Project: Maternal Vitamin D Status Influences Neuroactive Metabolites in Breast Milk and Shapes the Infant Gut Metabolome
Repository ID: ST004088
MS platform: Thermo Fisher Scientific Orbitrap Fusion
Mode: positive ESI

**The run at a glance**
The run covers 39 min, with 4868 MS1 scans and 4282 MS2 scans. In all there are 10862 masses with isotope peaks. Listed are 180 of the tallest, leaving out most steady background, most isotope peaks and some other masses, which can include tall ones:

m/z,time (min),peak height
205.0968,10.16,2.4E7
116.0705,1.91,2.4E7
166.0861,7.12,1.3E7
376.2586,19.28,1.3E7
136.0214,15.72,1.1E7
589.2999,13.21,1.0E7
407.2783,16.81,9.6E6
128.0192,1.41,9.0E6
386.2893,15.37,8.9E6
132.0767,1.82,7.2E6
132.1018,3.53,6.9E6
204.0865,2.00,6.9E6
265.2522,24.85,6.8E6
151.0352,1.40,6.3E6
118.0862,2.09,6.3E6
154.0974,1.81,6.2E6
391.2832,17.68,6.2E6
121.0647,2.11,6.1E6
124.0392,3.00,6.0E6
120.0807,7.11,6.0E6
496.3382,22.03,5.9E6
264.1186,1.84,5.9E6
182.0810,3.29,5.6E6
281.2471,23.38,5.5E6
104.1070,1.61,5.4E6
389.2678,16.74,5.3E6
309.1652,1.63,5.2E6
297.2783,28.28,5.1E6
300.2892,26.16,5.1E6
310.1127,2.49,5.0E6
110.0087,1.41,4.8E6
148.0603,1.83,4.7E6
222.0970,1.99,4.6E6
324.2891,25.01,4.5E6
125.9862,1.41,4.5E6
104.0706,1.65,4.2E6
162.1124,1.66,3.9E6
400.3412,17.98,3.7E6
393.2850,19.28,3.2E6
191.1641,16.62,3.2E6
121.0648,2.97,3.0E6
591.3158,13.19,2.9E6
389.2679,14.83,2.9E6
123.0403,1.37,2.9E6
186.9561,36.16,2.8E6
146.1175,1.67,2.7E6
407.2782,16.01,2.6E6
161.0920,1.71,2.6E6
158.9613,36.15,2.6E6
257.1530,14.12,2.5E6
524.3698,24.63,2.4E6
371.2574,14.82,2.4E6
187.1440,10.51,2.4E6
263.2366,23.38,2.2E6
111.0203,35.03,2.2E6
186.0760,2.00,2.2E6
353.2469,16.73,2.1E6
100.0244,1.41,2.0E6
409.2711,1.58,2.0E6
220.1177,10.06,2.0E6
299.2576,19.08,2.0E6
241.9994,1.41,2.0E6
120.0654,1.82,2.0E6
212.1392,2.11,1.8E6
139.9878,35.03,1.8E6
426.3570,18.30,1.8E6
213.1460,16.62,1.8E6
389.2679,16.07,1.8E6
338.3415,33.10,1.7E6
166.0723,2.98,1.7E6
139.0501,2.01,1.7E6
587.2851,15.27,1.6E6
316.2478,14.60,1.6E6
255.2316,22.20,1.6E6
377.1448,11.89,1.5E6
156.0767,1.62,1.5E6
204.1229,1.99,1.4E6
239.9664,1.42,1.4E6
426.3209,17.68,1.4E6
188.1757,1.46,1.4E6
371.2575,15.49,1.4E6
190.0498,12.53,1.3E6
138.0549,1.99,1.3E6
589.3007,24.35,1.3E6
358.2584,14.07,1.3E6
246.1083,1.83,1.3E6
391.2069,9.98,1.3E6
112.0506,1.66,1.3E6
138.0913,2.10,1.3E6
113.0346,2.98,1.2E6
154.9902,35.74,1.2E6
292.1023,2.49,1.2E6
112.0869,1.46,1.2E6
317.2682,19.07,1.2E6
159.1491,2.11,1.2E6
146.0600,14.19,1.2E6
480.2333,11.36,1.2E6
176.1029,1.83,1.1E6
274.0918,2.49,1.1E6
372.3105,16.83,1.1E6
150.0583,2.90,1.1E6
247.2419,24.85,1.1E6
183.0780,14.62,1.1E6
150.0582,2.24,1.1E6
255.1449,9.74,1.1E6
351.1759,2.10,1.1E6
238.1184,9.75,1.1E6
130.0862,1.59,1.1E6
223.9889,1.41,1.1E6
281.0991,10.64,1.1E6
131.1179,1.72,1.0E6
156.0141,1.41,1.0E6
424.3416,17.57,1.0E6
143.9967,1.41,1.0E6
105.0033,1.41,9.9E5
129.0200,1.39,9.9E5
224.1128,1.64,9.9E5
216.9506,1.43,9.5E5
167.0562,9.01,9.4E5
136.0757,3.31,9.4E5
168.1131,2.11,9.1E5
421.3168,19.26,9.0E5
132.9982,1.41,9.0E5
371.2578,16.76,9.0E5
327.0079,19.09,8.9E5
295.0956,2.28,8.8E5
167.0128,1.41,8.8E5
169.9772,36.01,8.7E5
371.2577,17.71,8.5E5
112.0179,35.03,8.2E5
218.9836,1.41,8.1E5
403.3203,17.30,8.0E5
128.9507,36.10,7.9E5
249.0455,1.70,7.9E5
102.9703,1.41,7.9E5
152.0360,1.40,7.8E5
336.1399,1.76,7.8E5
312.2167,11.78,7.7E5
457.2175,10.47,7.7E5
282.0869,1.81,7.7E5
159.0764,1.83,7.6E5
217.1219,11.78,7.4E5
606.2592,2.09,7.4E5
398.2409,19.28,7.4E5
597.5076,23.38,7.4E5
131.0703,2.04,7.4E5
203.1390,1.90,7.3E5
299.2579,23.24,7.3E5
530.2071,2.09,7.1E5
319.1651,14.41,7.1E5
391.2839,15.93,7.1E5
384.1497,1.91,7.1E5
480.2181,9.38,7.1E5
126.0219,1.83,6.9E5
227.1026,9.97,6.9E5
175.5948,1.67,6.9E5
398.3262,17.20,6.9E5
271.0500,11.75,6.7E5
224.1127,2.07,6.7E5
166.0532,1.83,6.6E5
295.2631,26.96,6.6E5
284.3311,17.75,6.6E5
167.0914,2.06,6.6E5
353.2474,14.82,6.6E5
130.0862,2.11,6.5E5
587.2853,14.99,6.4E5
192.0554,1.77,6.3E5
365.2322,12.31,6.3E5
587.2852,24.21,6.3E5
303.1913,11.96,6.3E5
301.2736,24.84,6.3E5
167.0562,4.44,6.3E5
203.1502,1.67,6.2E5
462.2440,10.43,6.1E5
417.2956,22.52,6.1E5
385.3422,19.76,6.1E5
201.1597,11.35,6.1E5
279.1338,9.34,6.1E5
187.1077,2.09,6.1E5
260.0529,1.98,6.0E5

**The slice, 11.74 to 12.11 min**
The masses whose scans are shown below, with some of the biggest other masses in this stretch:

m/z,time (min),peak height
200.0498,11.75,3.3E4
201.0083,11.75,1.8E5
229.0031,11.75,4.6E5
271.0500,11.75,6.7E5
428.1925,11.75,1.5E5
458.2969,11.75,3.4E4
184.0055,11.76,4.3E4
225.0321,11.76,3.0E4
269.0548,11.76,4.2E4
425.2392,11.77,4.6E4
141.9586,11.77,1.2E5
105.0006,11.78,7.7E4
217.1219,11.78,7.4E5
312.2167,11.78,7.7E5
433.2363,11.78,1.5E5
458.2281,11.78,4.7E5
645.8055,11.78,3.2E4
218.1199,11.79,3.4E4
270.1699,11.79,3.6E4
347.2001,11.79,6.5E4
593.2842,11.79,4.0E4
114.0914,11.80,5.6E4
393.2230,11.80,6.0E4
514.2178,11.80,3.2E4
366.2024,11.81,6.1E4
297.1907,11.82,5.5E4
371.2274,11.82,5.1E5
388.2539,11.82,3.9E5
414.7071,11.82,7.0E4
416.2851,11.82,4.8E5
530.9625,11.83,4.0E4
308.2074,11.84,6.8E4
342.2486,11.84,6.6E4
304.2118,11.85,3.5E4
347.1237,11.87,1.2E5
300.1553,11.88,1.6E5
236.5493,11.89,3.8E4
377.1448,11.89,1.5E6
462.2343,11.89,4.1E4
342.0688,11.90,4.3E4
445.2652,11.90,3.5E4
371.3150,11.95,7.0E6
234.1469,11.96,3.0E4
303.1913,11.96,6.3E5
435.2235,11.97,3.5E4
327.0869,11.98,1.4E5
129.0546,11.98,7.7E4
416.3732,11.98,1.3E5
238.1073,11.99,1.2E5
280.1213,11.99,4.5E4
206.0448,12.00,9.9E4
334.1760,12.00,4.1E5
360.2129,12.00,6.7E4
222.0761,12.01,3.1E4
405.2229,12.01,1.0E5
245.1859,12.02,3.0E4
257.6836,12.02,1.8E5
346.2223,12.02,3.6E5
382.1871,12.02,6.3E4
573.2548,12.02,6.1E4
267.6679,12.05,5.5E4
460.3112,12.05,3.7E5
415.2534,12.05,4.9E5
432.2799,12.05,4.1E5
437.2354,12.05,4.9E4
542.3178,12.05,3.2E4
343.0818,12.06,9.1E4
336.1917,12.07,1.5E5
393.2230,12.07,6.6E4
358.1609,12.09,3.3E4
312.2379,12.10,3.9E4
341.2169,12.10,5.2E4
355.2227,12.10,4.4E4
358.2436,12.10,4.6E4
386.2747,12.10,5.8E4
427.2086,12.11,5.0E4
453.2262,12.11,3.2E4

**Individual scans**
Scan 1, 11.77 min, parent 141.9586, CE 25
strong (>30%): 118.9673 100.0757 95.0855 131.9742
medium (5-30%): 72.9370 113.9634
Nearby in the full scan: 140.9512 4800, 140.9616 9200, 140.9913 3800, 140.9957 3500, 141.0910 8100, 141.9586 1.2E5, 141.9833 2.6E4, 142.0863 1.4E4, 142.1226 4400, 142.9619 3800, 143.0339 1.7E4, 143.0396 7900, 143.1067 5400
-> Likely inorganic or metal-containing ion. Estimated probability 0.80.

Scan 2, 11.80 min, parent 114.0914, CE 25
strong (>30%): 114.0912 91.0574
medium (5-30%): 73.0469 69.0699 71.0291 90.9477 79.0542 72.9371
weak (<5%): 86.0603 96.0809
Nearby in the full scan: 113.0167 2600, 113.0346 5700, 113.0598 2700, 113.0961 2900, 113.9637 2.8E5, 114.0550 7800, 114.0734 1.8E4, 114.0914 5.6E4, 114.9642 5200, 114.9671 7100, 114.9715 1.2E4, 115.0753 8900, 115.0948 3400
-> Composition C6H12NO+; not identified further. The spectrum may be mixed.

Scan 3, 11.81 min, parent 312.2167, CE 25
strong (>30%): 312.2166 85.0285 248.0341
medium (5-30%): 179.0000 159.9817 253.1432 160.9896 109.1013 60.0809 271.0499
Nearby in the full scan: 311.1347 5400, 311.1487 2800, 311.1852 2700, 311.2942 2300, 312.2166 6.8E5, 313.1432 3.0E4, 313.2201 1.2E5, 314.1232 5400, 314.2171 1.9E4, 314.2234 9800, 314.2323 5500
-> Level 3: CAR 10:2 | C17H29NO4 | [M+H]+.
Peaks: 60.0809 = C3H10N+; 85.0285 = C4H5O2+; 109.1013 = C8H13+; 253.1432 = C14H21O4+ (C3H9N lost); 312.2166 = C17H30NO4+ (precursor)

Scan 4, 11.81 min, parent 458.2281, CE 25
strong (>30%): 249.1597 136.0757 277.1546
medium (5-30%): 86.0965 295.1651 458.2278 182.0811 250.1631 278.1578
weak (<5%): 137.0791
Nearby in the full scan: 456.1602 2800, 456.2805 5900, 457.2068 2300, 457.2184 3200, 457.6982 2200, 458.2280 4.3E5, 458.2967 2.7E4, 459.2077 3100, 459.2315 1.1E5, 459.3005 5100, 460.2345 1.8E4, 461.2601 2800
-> C24H32N3O6+; most likely C24H31N3O6 as [M+H]+. No structure assigned. Estimated probability 0.98. Likely class: Polypeptides.
Peaks: 86.0965 = C5H12N+; 136.0757 = C8H10NO+; 182.0811 = C9H12NO3+; 249.1597 = C14H21N2O2+; 277.1546 = C15H21N2O3+ (C9H11NO3 lost); 295.1651 = C15H23N2O4+ (C9H9NO2 lost); 458.2278 = C24H32N3O6+ (precursor)
Structure candidates for C24H31N3O6 [M+H]+, most likely first: Tyr-Leu-Tyr, CC(C)CC(NC(=O)C(N)Cc1ccc(O)cc1)C(=O)NC(Cc1ccc(O)cc1)C(=O)O, p=45%; something else, p=55%

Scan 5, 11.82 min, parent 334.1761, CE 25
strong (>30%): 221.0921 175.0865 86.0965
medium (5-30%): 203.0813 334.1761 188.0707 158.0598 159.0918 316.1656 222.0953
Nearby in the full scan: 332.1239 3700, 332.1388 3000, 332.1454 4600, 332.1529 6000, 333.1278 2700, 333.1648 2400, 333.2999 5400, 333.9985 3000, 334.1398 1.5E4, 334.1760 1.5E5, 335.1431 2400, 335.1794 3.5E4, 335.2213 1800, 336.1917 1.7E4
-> C17H24N3O4+; most likely C17H23N3O4 as [M+H]+. No structure assigned. Estimated probability 0.95.
Peaks: 86.0965 = C5H12N+; 158.0598 = C10H8NO+ (C7H16N2O3 lost); 159.0918 = C10H11N2+ (C7H13NO4 lost); 175.0865 = C10H11N2O+ (C7H13NO3 lost); 188.0707 = C11H10NO2+ (C6H14N2O2 lost); 203.0813 = C11H11N2O2+ (C6H13NO2 lost); 221.0921 = C11H13N2O3+ (C6H11NO lost); 316.1656 = C17H22N3O3+ (H2O lost); 334.1761 = C17H24N3O4+ (precursor)
Structure candidates for C17H23N3O4 [M+H]+, most likely first: CC(C)CC(N)C(=O)NC(CC1C(=O)Nc2ccccc21)C(=O)O (in silico), p=11%; something else, p=89%

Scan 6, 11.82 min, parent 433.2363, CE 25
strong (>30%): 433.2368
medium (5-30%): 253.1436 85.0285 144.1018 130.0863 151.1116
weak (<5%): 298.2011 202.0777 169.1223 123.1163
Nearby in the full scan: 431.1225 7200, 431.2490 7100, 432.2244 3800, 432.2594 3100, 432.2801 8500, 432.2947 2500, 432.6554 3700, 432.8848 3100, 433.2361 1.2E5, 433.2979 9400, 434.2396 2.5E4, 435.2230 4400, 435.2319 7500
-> Ion formula probably C20H37N2O6S+. Estimated probability 0.74.
Peaks: 85.0285 = C4H5O2+; 123.1163 = C9H15+; 130.0863 = C6H12NO2+; 144.1018 = C7H14NO2+; 151.1116 = C10H15O+; 169.1223 = C10H17O2+; 253.1436 = C14H21O4+ (C6H16N2O2S lost); 298.2011 = C16H28NO4+ (C4H9NO2S lost); 433.2368 = C20H37N2O6S+ (precursor)

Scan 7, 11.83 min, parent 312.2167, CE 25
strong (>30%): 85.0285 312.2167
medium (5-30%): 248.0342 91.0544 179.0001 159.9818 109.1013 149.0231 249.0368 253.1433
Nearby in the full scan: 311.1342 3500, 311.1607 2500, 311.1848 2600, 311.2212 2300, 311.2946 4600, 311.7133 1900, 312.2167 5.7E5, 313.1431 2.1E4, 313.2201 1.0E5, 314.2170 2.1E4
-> Lipid: CAR 10:2 (C17H29NO4, [M+H]+).
Peaks: 85.0285 = C4H5O2+; 91.0544 = C7H7+; 109.1013 = C8H13+; 149.0231 = C8H5O3+; 253.1433 = C14H21O4+ (C3H9N lost); 312.2167 = C17H30NO4+ (precursor)

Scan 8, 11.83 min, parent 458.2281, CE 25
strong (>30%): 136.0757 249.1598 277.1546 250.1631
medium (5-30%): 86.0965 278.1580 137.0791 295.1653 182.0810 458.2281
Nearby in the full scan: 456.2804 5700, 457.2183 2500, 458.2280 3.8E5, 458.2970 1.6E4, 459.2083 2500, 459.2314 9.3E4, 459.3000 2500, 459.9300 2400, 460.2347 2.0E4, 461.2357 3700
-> C24H32N3O6+; most likely C24H31N3O6 as [M+H]+. No structure assigned. Estimated probability 0.97.
Peaks: 86.0965 = C5H12N+; 136.0757 = C8H10NO+; 182.0810 = C9H12NO3+; 249.1598 = C14H21N2O2+; 277.1546 = C15H21N2O3+ (C9H11NO3 lost); 295.1653 = C15H23N2O4+ (C9H9NO2 lost); 458.2281 = C24H32N3O6+ (precursor)
Structure candidates for C24H31N3O6 [M+H]+, most likely first: Tyr-Leu-Tyr, CC(C)CC(NC(=O)C(N)Cc1ccc(O)cc1)C(=O)NC(Cc1ccc(O)cc1)C(=O)O, p=45%; something else, p=55%

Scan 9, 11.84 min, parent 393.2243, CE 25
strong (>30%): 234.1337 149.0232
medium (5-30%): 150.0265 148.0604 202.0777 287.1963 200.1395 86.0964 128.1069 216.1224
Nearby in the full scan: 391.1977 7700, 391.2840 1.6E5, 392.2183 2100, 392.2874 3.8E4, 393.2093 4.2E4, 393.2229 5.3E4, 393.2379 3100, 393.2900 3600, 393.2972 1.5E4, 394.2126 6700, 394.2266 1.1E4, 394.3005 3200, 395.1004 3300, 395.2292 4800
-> Low-mass fragments fit 148.0604 C5H10NO4+, 128.1069 C7H14NO+, 86.0964 C5H12N+. The spectrum may be mixed.

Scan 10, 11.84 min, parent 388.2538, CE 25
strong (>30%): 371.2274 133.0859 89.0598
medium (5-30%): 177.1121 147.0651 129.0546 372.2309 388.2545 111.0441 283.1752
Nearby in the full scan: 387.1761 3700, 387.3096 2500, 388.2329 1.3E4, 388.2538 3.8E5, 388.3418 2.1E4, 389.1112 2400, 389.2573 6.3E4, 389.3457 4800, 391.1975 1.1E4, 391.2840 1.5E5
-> Likely Octaethylene glycol, OCCOCCOCCOCCOCCOCCOCCOCCO (C16H34O9, [M+NH4]+). Estimated probability 0.90. Likely class: Organooxygen compounds.
Peaks: 89.0598 = C4H9O2+ from *CCOCCO; 111.0441 = C6H7O2+; 129.0546 = C6H9O3+; 133.0859 = C6H13O3+ from *CCOCCOCCO; 147.0651 = C6H11O4+; 177.1121 = C8H17O4+ from *CCOCCOCCOCCO; 283.1752 = C12H27O7+ from *OCCOCCOCCOCCOCCOCCO; 371.2274 = C16H35O9+ (NH3 lost); 388.2545 = C16H38NO9+ (precursor)
Structure candidates for C16H34O9 [M+NH4]+, most likely first: Octaethylene glycol, OCCOCCOCCOCCOCCOCCOCCOCCO, p=90%; something else, p=10%

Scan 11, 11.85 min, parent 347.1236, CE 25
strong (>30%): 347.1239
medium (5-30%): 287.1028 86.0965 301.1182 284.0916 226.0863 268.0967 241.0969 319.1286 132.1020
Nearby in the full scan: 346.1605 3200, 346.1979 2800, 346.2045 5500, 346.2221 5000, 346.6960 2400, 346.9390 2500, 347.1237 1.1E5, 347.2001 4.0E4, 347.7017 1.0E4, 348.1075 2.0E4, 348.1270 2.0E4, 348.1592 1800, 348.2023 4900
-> C17H19N2O6+; most likely C17H18N2O6 as [M+H]+. No structure assigned. Estimated probability 0.75.
Peaks: 86.0965 = C5H12N+; 226.0863 = C14H12NO2+ (C3H7NO4 lost); 241.0969 = C14H13N2O2+ (C3H6O4 lost); 268.0967 = C16H14NO3+ (CH5NO3 lost); 284.0916 = C16H14NO4+ (CH5NO2 lost); 287.1028 = C15H15N2O4+ (C2H4O2 lost); 301.1182 = C16H17N2O4+ (CH2O2 lost); 319.1286 = C16H19N2O5+ (CO lost); 347.1239 = C17H19N2O6+ (precursor)

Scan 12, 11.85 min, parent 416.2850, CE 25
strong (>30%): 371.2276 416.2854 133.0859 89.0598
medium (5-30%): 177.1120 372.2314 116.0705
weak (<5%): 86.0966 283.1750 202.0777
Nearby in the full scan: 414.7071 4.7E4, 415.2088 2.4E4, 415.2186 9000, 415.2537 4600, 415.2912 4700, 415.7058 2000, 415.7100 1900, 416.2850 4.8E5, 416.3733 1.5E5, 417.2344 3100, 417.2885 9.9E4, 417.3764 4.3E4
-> C18H42NO9+; most likely C18H38O9 as [M+NH4]+. No structure assigned. Estimated probability 0.82. Likely class: Organooxygen compounds.
Peaks: 89.0598 = C4H9O2+; 133.0859 = C6H13O3+; 177.1120 = C8H17O4+; 371.2276 = C16H35O9+ (C2H7N lost); 416.2854 = C18H42NO9+ (precursor)
Structure candidates for C18H38O9 [M+NH4]+, most likely first: 3,6,9,12,15,18,21,24-octaoxahexacosan-1-ol, CCOCCOCCOCCOCCOCCOCCOCCOCCO, p=41%; something else, p=59%

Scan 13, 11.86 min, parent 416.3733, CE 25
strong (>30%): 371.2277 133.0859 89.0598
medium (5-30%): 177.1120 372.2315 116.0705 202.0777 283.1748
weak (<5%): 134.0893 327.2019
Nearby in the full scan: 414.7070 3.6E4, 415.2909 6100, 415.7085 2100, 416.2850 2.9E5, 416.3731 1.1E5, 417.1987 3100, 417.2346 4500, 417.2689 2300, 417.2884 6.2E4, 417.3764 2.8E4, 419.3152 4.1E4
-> C24H50NO4+; most likely C24H46O4 as [M+NH4]+. No structure assigned. This scan alone may not settle the call. Estimated probability 0.79. The spectrum may be mixed.

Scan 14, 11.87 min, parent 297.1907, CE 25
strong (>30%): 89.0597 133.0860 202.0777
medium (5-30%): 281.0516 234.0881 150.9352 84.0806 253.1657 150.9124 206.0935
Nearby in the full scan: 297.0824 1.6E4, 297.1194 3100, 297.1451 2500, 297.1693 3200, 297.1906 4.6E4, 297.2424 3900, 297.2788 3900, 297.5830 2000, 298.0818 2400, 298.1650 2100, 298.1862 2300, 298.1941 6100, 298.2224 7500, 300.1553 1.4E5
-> Low-mass fragments fit 133.0860 C6H13O3+, 89.0597 C4H9O2+, 84.0806 C5H10N+. Possible markers: 133.0860 (polyethylene glycol unit), 89.0597 (polyethylene glycol unit), 84.0806 (lysine or pipecolate immonium).

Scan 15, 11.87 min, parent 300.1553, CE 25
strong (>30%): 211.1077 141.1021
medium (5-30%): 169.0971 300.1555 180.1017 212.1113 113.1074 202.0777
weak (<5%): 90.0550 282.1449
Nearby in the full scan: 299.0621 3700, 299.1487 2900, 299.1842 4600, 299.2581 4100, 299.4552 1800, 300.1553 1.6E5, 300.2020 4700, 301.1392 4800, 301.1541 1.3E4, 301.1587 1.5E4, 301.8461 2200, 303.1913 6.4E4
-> C13H22N3O5+; most likely C13H21N3O5 as [M+H]+. No structure assigned. Estimated probability 0.84.
Peaks: 90.0550 = C3H8NO2+; 113.1074 = C6H13N2+ (C7H9NO5 lost); 141.1021 = C7H13N2O+ (C6H9NO4 lost); 169.0971 = C8H13N2O2+ (C5H9NO3 lost); 180.1017 = C10H14NO2+ (C3H8N2O3 lost); 211.1077 = C10H15N2O3+ (C3H7NO2 lost); 300.1555 = C13H22N3O5+ (precursor)

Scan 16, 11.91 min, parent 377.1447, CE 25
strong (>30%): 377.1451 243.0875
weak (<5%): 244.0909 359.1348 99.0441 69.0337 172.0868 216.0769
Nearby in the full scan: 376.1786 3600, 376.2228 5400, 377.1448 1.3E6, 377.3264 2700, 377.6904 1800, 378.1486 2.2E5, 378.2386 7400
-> Putatively Riboflavin (C17H20N4O6, [M+H]+): Cc1cc2nc3c(O)nc(=O)nc-3n(CC(O)C(O)C(O)CO)c2cc1C.
Peaks: 69.0337 = C4H5O+; 99.0441 = C5H7O2+; 172.0868 = C10H10N3+; 216.0769 = C11H10N3O2+ (C6H11NO4 lost); 243.0875 = C12H11N4O2+ from *n1c2nc(=O)nc(O)c-2nc2cc(C)c(C)cc21; 359.1348 = C17H19N4O5+ (H2O lost); 377.1451 = C17H21N4O6+ (precursor)

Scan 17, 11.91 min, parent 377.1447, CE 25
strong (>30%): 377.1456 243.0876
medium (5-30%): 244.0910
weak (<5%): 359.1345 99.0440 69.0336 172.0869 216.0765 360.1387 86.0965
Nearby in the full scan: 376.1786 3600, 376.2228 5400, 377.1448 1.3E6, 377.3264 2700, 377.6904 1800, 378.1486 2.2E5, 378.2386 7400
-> Formula C17H20N4O6, ion [M+H]+. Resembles Riboflavin (Cc1cc2nc3c(O)nc(=O)nc-3n(CC(O)C(O)C(O)CO)c2cc1C) but not peak for peak; possibly an isomer.
Peaks: 69.0336 = C4H5O+; 99.0440 = C5H7O2+; 172.0869 = C10H10N3+; 216.0765 = C11H10N3O2+ (C6H11NO4 lost); 243.0876 = C12H11N4O2+ (C5H10O4 lost); 359.1345 = C17H19N4O5+ (H2O lost); 377.1456 = C17H21N4O6+ (precursor)

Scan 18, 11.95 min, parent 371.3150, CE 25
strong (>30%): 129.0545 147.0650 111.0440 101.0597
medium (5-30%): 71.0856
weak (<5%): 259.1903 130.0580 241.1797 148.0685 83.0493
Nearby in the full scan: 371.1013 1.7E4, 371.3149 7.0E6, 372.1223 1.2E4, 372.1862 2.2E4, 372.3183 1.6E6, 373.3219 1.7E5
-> C22H42O4, seen as [M+H]+. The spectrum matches Di(2-ethylhexyl) adipate, CCCCC(CC)COC(=O)CCCCC(=O)OCC(CC)CCCC (MSI level 2).
Peaks: 71.0856 = C5H11+; 83.0493 = C5H7O+; 101.0597 = C5H9O2+; 111.0440 = C6H7O2+; 129.0545 = C6H9O3+; 147.0650 = C6H11O4+; 241.1797 = C14H25O3+ from *C(=O)CCCCC(=O)OCC(CC)CCCC; 259.1903 = C14H27O4+ from *OC(=O)CCCCC(=O)OCC(CC)CCCC

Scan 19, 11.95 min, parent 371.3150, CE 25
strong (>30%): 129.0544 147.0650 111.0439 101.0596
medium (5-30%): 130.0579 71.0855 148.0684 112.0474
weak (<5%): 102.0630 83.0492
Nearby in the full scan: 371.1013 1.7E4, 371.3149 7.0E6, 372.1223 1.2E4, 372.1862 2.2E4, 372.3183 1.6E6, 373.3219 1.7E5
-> Neutral formula C22H42O4 ([M+H]+); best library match Di(2-ethylhexyl) adipate, SMILES CCCCC(CC)COC(=O)CCCCC(=O)OCC(CC)CCCC.
Peaks: 71.0855 = C5H11+; 83.0492 = C5H7O+; 101.0596 = C5H9O2+; 111.0439 = C6H7O2+; 129.0544 = C6H9O3+; 147.0650 = C6H11O4+

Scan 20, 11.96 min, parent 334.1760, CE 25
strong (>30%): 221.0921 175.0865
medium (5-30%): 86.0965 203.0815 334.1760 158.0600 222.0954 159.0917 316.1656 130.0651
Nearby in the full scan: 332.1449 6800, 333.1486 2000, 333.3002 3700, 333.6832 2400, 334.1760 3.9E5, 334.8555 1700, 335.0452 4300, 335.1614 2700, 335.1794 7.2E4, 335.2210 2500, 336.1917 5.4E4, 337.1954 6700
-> C17H24N3O4+; most likely C17H23N3O4 as [M+H]+. No structure assigned. Estimated probability 0.97.
Peaks: 86.0965 = C5H12N+; 130.0651 = C9H8N+; 158.0600 = C10H8NO+ (C7H16N2O3 lost); 159.0917 = C10H11N2+ (C7H13NO4 lost); 175.0865 = C10H11N2O+ (C7H13NO3 lost); 203.0815 = C11H11N2O2+ (C6H13NO2 lost); 221.0921 = C11H13N2O3+ (C6H11NO lost); 316.1656 = C17H22N3O3+ (H2O lost); 334.1760 = C17H24N3O4+ (precursor)
Structure candidates for C17H23N3O4 [M+H]+, most likely first: CC(C)CC(N)C(=O)NC(CC1C(=O)Nc2ccccc21)C(=O)O (in silico), p=11%; something else, p=89%

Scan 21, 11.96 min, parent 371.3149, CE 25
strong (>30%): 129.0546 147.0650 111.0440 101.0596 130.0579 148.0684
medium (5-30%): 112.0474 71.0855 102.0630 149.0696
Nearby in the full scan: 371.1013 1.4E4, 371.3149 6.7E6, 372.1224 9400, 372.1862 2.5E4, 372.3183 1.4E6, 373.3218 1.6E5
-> C22H42O4, [M+H]+: Di(2-ethylhexyl) adipate or an isomer (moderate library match). CCC(CCCC)COC(=O)CCCCC(=O)OCC(CC)CCCC.
Peaks: 71.0855 = C5H11+; 101.0596 = C5H9O2+; 111.0440 = C6H7O2+; 129.0546 = C6H9O3+; 147.0650 = C6H11O4+

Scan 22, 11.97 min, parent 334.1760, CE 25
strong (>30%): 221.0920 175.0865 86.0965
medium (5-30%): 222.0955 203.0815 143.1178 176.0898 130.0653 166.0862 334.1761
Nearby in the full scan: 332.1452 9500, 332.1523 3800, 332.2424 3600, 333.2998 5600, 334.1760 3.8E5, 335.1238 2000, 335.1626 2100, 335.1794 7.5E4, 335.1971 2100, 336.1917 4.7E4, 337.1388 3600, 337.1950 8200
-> C17H24N3O4+; most likely C17H23N3O4 as [M+H]+. No structure assigned. Estimated probability 0.94.
Peaks: 86.0965 = C5H12N+; 130.0653 = C9H8N+; 143.1178 = C7H15N2O+ (C10H9NO3 lost); 166.0862 = C9H12NO2+ (C8H12N2O2 lost); 175.0865 = C10H11N2O+ (C7H13NO3 lost); 203.0815 = C11H11N2O2+ (C6H13NO2 lost); 221.0920 = C11H13N2O3+ (C6H11NO lost); 334.1761 = C17H24N3O4+ (precursor)
Structure candidates for C17H23N3O4 [M+H]+, most likely first: CC(C)CC(N)C(=O)NC(CC1C(=O)Nc2ccccc21)C(=O)O (in silico), p=11%; something else, p=89%

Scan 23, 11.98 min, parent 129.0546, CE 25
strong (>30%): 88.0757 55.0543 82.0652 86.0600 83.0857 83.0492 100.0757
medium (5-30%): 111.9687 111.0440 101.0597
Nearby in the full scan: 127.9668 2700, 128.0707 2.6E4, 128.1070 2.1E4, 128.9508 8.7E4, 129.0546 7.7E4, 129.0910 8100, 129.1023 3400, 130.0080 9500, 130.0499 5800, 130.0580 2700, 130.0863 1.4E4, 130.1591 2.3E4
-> Precursor loses CH2O2 to 83.0492, C2H2O3 to 55.0543. Low-mass fragments fit 111.0440 C6H7O2+, 101.0597 C5H9O2+, 83.0492 C5H7O+, 55.0543 C4H7+. The spectrum may be mixed.

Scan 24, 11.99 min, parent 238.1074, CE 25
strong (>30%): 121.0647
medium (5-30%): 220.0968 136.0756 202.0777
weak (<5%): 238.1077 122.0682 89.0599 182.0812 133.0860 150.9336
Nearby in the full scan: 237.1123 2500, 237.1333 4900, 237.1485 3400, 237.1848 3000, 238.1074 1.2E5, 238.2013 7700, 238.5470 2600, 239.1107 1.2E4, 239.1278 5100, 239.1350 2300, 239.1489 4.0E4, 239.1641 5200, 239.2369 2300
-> Likely 4-[2-(4-hydroxyphenyl)ethylamino]-4-oxobutanoic acid, O=C(O)CCC(=O)NCCc1ccc(O)cc1 (C12H15NO4, [M+H]+). Estimated probability 0.75. Likely class: Phenols.
Peaks: 121.0647 = C8H9O+ from *CCc1ccc(O)cc1; 136.0756 = C8H10NO+ from *NCCc1ccc(O)cc1; 220.0968 = C12H14NO3+ (H2O lost); 238.1077 = C12H16NO4+ (precursor)
Structure candidates for C12H15NO4 [M+H]+, most likely first: 4-[2-(4-hydroxyphenyl)ethylamino]-4-oxobutanoic acid, O=C(O)CCC(=O)NCCc1ccc(O)cc1, p=75%; something else, p=25%

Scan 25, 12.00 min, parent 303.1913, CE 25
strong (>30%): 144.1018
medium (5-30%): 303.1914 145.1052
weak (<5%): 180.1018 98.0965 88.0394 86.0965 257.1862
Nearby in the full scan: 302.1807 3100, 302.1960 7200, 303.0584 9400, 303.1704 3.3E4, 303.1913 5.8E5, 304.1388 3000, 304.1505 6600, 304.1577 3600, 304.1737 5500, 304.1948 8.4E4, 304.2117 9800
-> C14H27N2O5+; most likely C14H26N2O5 as [M+H]+. No structure assigned. Estimated probability 0.98. Likely class: Carboxylic acids and derivatives.
Peaks: 98.0965 = C6H12N+; 144.1018 = C7H14NO2+ (C7H13NO3 lost); 303.1914 = C14H27N2O5+ (precursor)

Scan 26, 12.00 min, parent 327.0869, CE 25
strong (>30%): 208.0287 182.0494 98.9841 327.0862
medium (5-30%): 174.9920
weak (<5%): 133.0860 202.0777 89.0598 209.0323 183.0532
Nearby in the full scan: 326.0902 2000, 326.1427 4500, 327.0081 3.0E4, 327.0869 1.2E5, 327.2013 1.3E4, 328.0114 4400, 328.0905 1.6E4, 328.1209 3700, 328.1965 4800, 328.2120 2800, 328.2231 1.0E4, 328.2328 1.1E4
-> [M+H]+ of C11H14N6O4S; best candidate, uncertain: CSc1nc(NC(=O)NC(C(=O)O)C(C)O)c2[nH]cnc2n1. Estimated probability 0.54.
Peaks: 89.0598 = C4H9O2+; 182.0494 = C6H8N5S+ (C5H7NO4 lost); 208.0287 = C7H6N5OS+ (C4H9NO3 lost); 327.0862 = C11H15N6O4S+ (precursor)
Structure candidates for C11H14N6O4S [M+H]+, most likely first: CSc1nc(NC(=O)NC(C(=O)O)C(C)O)c2[nH]cnc2n1, p=54%; something else, p=46%

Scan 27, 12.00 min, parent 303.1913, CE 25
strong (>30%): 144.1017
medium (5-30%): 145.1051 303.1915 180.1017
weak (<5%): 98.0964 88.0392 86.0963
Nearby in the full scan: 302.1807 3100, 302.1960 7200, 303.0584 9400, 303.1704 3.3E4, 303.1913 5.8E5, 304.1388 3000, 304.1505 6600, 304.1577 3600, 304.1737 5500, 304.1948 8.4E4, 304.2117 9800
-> C14H27N2O5+; most likely C14H26N2O5 as [M+H]+. No structure assigned. Estimated probability 0.97. Likely class: Carboxylic acids and derivatives.
Peaks: 98.0964 = C6H12N+; 144.1017 = C7H14NO2+ (C7H13NO3 lost); 303.1915 = C14H27N2O5+ (precursor)

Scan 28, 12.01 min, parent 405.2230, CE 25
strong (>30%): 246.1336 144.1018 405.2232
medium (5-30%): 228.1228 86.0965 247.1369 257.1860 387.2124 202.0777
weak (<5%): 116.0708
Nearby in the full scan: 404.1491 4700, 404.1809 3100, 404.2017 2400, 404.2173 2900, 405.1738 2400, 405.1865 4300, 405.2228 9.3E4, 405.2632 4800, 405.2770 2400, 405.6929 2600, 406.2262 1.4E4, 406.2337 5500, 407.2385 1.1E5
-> C18H33N2O8+; most likely C18H32N2O8 as [M+H]+. No structure assigned. Estimated probability 0.79.
Peaks: 86.0965 = C5H12N+; 144.1018 = C7H14NO2+; 228.1228 = C11H18NO4+ (C7H15NO4 lost); 246.1336 = C11H20NO5+ (C7H13NO3 lost); 257.1860 = C13H25N2O3+ (C5H8O5 lost); 387.2124 = C18H31N2O7+ (H2O lost); 405.2232 = C18H33N2O8+ (precursor)

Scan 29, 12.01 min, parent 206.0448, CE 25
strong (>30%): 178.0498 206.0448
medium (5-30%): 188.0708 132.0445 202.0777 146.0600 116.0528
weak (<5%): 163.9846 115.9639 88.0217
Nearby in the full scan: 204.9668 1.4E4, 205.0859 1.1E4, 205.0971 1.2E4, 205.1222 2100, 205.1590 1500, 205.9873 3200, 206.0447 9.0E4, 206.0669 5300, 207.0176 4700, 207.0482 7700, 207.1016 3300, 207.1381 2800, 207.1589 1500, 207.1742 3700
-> Likely xanthurenic acid, O=C(O)c1cc(O)c2cccc(O)c2n1 (C10H7NO4, [M+H]+). Estimated probability 0.72.
Peaks: 132.0445 = C8H6NO+ (C2H2O3 lost); 178.0498 = C9H8NO3+ (CO lost); 206.0448 = C10H8NO4+ (precursor)
Structure candidates for C10H7NO4 [M+H]+, most likely first: xanthurenic acid, O=C(O)c1cc(O)c2cccc(O)c2n1, p=72%; something else, p=28%

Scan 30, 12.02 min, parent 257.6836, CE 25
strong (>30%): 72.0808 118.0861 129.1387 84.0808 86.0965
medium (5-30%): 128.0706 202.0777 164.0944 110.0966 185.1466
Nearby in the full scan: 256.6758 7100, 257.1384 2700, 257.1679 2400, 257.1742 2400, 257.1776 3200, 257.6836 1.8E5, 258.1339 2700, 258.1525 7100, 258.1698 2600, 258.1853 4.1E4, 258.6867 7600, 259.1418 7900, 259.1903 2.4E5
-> No annotation.

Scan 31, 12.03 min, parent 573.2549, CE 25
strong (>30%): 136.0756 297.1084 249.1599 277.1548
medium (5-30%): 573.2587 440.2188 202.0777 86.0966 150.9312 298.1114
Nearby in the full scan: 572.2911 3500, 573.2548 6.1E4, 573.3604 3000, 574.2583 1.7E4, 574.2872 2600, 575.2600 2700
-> C28H37N4O9+; most likely C28H36N4O9 as [M+H]+. No structure assigned. Estimated probability 0.95.
Peaks: 86.0966 = C5H12N+; 136.0756 = C8H10NO+; 249.1599 = C14H21N2O2+; 277.1548 = C15H21N2O3+; 297.1084 = C13H17N2O6+; 440.2188 = C24H30N3O5+ (C4H7NO4 lost); 573.2587 = C28H37N4O9+ (precursor)

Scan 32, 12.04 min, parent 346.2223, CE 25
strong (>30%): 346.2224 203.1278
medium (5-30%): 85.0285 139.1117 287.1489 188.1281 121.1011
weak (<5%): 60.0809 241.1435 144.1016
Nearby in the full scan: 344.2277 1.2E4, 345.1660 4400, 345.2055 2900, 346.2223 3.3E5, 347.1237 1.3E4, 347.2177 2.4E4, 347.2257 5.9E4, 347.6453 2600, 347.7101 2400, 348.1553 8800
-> [M+H]+ of CAR 10:1;O2, C17H31NO6 (rule-based lipid annotation). The places of the oxygens and of any double bond are not determined.
Peaks: 60.0809 = C3H10N+; 85.0285 = C4H5O2+; 121.1011 = C9H13+; 139.1117 = C9H15O+; 144.1016 = C7H14NO2+; 188.1281 = C9H18NO3+ (C8H14O3 lost); 203.1278 = C10H19O4+ (C7H13NO2 lost); 241.1435 = C13H21O4+ (C4H11NO2 lost); 287.1489 = C14H23O6+ (C3H9N lost); 346.2224 = C17H32NO6+ (precursor)

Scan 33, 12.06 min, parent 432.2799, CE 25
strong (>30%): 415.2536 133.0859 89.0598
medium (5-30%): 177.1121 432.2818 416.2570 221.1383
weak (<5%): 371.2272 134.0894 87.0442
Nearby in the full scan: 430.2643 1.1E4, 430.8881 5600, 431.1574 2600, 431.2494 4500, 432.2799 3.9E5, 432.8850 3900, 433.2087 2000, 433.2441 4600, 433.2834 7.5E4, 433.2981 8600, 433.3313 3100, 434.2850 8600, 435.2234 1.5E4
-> Likely Nonaethylene glycol, OCCOCCOCCOCCOCCOCCOCCOCCOCCO (C18H38O10, [M+NH4]+). Estimated probability 0.86.
Peaks: 87.0442 = C4H7O2+; 89.0598 = C4H9O2+ from *CCOCCO; 133.0859 = C6H13O3+ from *CCOCCOCCO; 177.1121 = C8H17O4+ from *CCOCCOCCOCCO; 221.1383 = C10H21O5+ from *CCOCCOCCOCCOCCO; 371.2272 = C16H35O9+ from *OCCOCCOCCOCCOCCOCCOCCOCCO; 415.2536 = C18H39O10+ (NH3 lost); 432.2818 = C18H42NO10+ (precursor)
Structure candidates for C18H38O10 [M+NH4]+, most likely first: Nonaethylene glycol, OCCOCCOCCOCCOCCOCCOCCOCCOCCO, p=86%; something else, p=14%

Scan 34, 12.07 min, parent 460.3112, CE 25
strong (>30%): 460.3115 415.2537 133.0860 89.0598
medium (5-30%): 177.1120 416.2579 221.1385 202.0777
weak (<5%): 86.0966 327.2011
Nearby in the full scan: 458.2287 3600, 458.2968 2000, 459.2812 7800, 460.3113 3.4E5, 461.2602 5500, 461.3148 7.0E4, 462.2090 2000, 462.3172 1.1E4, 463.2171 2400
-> [M+NH4]+ of C20H42O10; best candidate, uncertain: PEG-10EO, CCOCCOCCOCCOCCOCCOCCOCCOCCOCCO. Estimated probability 0.53.
Peaks: 89.0598 = C4H9O2+; 133.0860 = C6H13O3+; 177.1120 = C8H17O4+; 221.1385 = C10H21O5+; 415.2537 = C18H39O10+ (C2H7N lost); 460.3115 = C20H46NO10+ (precursor)
Structure candidates for C20H42O10 [M+NH4]+, most likely first: PEG-10EO, CCOCCOCCOCCOCCOCCOCCOCCOCCOCCO, p=53%; something else, p=47%

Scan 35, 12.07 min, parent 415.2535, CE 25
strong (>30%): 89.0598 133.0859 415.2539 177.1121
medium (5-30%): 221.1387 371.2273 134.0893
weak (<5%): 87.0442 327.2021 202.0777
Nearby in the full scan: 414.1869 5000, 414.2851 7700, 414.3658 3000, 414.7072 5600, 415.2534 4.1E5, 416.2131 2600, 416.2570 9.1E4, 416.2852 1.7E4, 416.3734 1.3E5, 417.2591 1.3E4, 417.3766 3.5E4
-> Appears at about the same time as scan 33, and the two masses fit one molecule, C18H38O10, as [M+NH4]+ there and [M+H]+ here. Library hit: Nonaethylene glycol; C18H38O10; [M+H]+; OCCOCCOCCOCCOCCOCCOCCOCCOCCO.
Peaks: 87.0442 = C4H7O2+; 89.0598 = C4H9O2+ from *CCOCCO; 133.0859 = C6H13O3+ from *CCOCCOCCO; 177.1121 = C8H17O4+ from *CCOCCOCCOCCO; 221.1387 = C10H21O5+ from *CCOCCOCCOCCOCCO; 327.2021 = C14H31O8+ from *OCCOCCOCCOCCOCCOCCOCCO; 371.2273 = C16H35O9+ (C2H4O lost); 415.2539 = C18H39O10+ (precursor)

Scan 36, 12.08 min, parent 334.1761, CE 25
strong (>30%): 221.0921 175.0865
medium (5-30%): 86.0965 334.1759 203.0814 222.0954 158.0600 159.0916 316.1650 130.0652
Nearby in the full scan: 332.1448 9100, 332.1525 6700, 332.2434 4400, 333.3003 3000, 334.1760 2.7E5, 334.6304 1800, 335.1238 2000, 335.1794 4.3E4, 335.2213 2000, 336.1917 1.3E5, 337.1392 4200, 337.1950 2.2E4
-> C17H24N3O4+; most likely C17H23N3O4 as [M+H]+. No structure assigned. Estimated probability 0.96.
Peaks: 86.0965 = C5H12N+; 130.0652 = C9H8N+; 158.0600 = C10H8NO+ (C7H16N2O3 lost); 159.0916 = C10H11N2+ (C7H13NO4 lost); 175.0865 = C10H11N2O+ (C7H13NO3 lost); 203.0814 = C11H11N2O2+ (C6H13NO2 lost); 221.0921 = C11H13N2O3+ (C6H11NO lost); 316.1650 = C17H22N3O3+ (H2O lost); 334.1759 = C17H24N3O4+ (precursor)
Structure candidates for C17H23N3O4 [M+H]+, most likely first: CC(C)CC(N)C(=O)NC(CC1C(=O)Nc2ccccc21)C(=O)O (in silico), p=11%; something else, p=89%

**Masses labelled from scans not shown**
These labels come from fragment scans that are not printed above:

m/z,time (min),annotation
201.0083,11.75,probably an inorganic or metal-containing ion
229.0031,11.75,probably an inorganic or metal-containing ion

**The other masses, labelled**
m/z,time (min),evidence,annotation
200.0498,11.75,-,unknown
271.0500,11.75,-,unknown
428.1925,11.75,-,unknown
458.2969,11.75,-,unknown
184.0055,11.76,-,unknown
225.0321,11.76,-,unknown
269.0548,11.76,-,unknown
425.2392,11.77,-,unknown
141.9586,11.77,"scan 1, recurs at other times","probably an inorganic or metal-containing ion (perhaps background, or a peak's tail)"
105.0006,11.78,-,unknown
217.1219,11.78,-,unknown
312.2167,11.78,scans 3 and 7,"CAR 10:2, C17H29NO4 [M+H]+"
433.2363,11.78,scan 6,tentatively C20H37N2O6S+
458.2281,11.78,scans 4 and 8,probably C24H31N3O6 [M+H]+
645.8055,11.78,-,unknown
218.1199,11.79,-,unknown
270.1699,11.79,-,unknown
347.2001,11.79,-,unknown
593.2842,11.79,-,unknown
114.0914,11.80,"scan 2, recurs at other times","probably C6H12NO+ (the spectrum may be mixed) (perhaps background, or a peak's tail)"
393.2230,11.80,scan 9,unknown
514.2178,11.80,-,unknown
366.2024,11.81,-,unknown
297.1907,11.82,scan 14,unknown
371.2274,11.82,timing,"probably [M+H]+ of the molecule that gives 388.2539 (likely Octaethylene glycol), usually a lab contaminant"
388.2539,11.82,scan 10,"likely Octaethylene glycol, C16H34O9 [M+NH4]+, usually a lab contaminant"
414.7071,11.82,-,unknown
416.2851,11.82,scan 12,"probably C18H38O9 [M+NH4]+, in a PEG-type series, so probably a contaminant"
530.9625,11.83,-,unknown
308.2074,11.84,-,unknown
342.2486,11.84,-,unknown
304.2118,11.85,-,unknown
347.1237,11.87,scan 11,probably C17H18N2O6 [M+H]+
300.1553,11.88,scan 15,probably C13H21N3O5 [M+H]+
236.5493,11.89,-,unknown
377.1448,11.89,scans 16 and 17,"putatively Riboflavin, C17H20N4O6 [M+H]+"
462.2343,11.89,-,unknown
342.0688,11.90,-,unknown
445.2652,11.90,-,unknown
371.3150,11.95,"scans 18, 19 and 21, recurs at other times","putatively Di(2-ethylhexyl) adipate, C22H42O4 [M+H]+, usually a lab contaminant (perhaps background, or a peak's tail)"
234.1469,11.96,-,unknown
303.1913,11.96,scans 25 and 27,probably C14H26N2O5 [M+H]+
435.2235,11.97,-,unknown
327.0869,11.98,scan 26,"tentatively CSc1nc(NC(=O)NC(C(=O)O)C(C)O)c2[nH]cnc2n1, C11H14N6O4S [M+H]+"
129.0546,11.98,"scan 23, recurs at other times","unknown (perhaps background, or a peak's tail)"
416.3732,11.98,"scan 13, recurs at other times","probably C24H46O4 [M+NH4]+ (the spectrum may be mixed) (perhaps background, or a peak's tail)"
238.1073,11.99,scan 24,"likely 4-[2-(4-hydroxyphenyl)ethylamino]-4-oxobutanoic acid, C12H15NO4 [M+H]+"
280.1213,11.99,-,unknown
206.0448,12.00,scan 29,"likely xanthurenic acid, C10H7NO4 [M+H]+"
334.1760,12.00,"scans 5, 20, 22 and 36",probably C17H23N3O4 [M+H]+
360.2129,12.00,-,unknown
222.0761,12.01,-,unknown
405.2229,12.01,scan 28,probably C18H32N2O8 [M+H]+
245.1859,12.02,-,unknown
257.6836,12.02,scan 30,unknown
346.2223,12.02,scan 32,"CAR 10:1;O2, C17H31NO6 [M+H]+"
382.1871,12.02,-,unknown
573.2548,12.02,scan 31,probably C28H36N4O9 [M+H]+
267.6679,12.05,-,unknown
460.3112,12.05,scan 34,"tentatively PEG-10EO, C20H42O10 [M+NH4]+, usually a lab contaminant"
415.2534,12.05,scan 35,"putatively Nonaethylene glycol, C18H38O10 [M+H]+, usually a lab contaminant"
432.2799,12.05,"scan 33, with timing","probably [M+NH4]+ of the molecule that gives 415.2534 (putatively Nonaethylene glycol), usually a lab contaminant"
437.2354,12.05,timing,"probably [M+Na]+ of the molecule that gives 415.2534 (putatively Nonaethylene glycol), usually a lab contaminant"
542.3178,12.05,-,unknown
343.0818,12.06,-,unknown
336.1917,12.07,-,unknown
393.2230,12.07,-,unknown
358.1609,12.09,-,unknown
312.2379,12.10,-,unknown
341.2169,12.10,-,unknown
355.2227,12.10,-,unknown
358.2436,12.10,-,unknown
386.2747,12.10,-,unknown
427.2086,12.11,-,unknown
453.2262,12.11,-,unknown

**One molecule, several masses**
- At 11.82 min, 2 masses probably come from one molecule, likely Octaethylene glycol (C16H34O9), usually a lab contaminant: 388.2539 [M+NH4]+ and 371.2274 [M+H]+.
- At 12.05 min, 3 masses probably come from one molecule, putatively Nonaethylene glycol (C18H38O10), usually a lab contaminant: 415.2534 [M+H]+, 437.2354 [M+Na]+ and 432.2799 [M+NH4]+.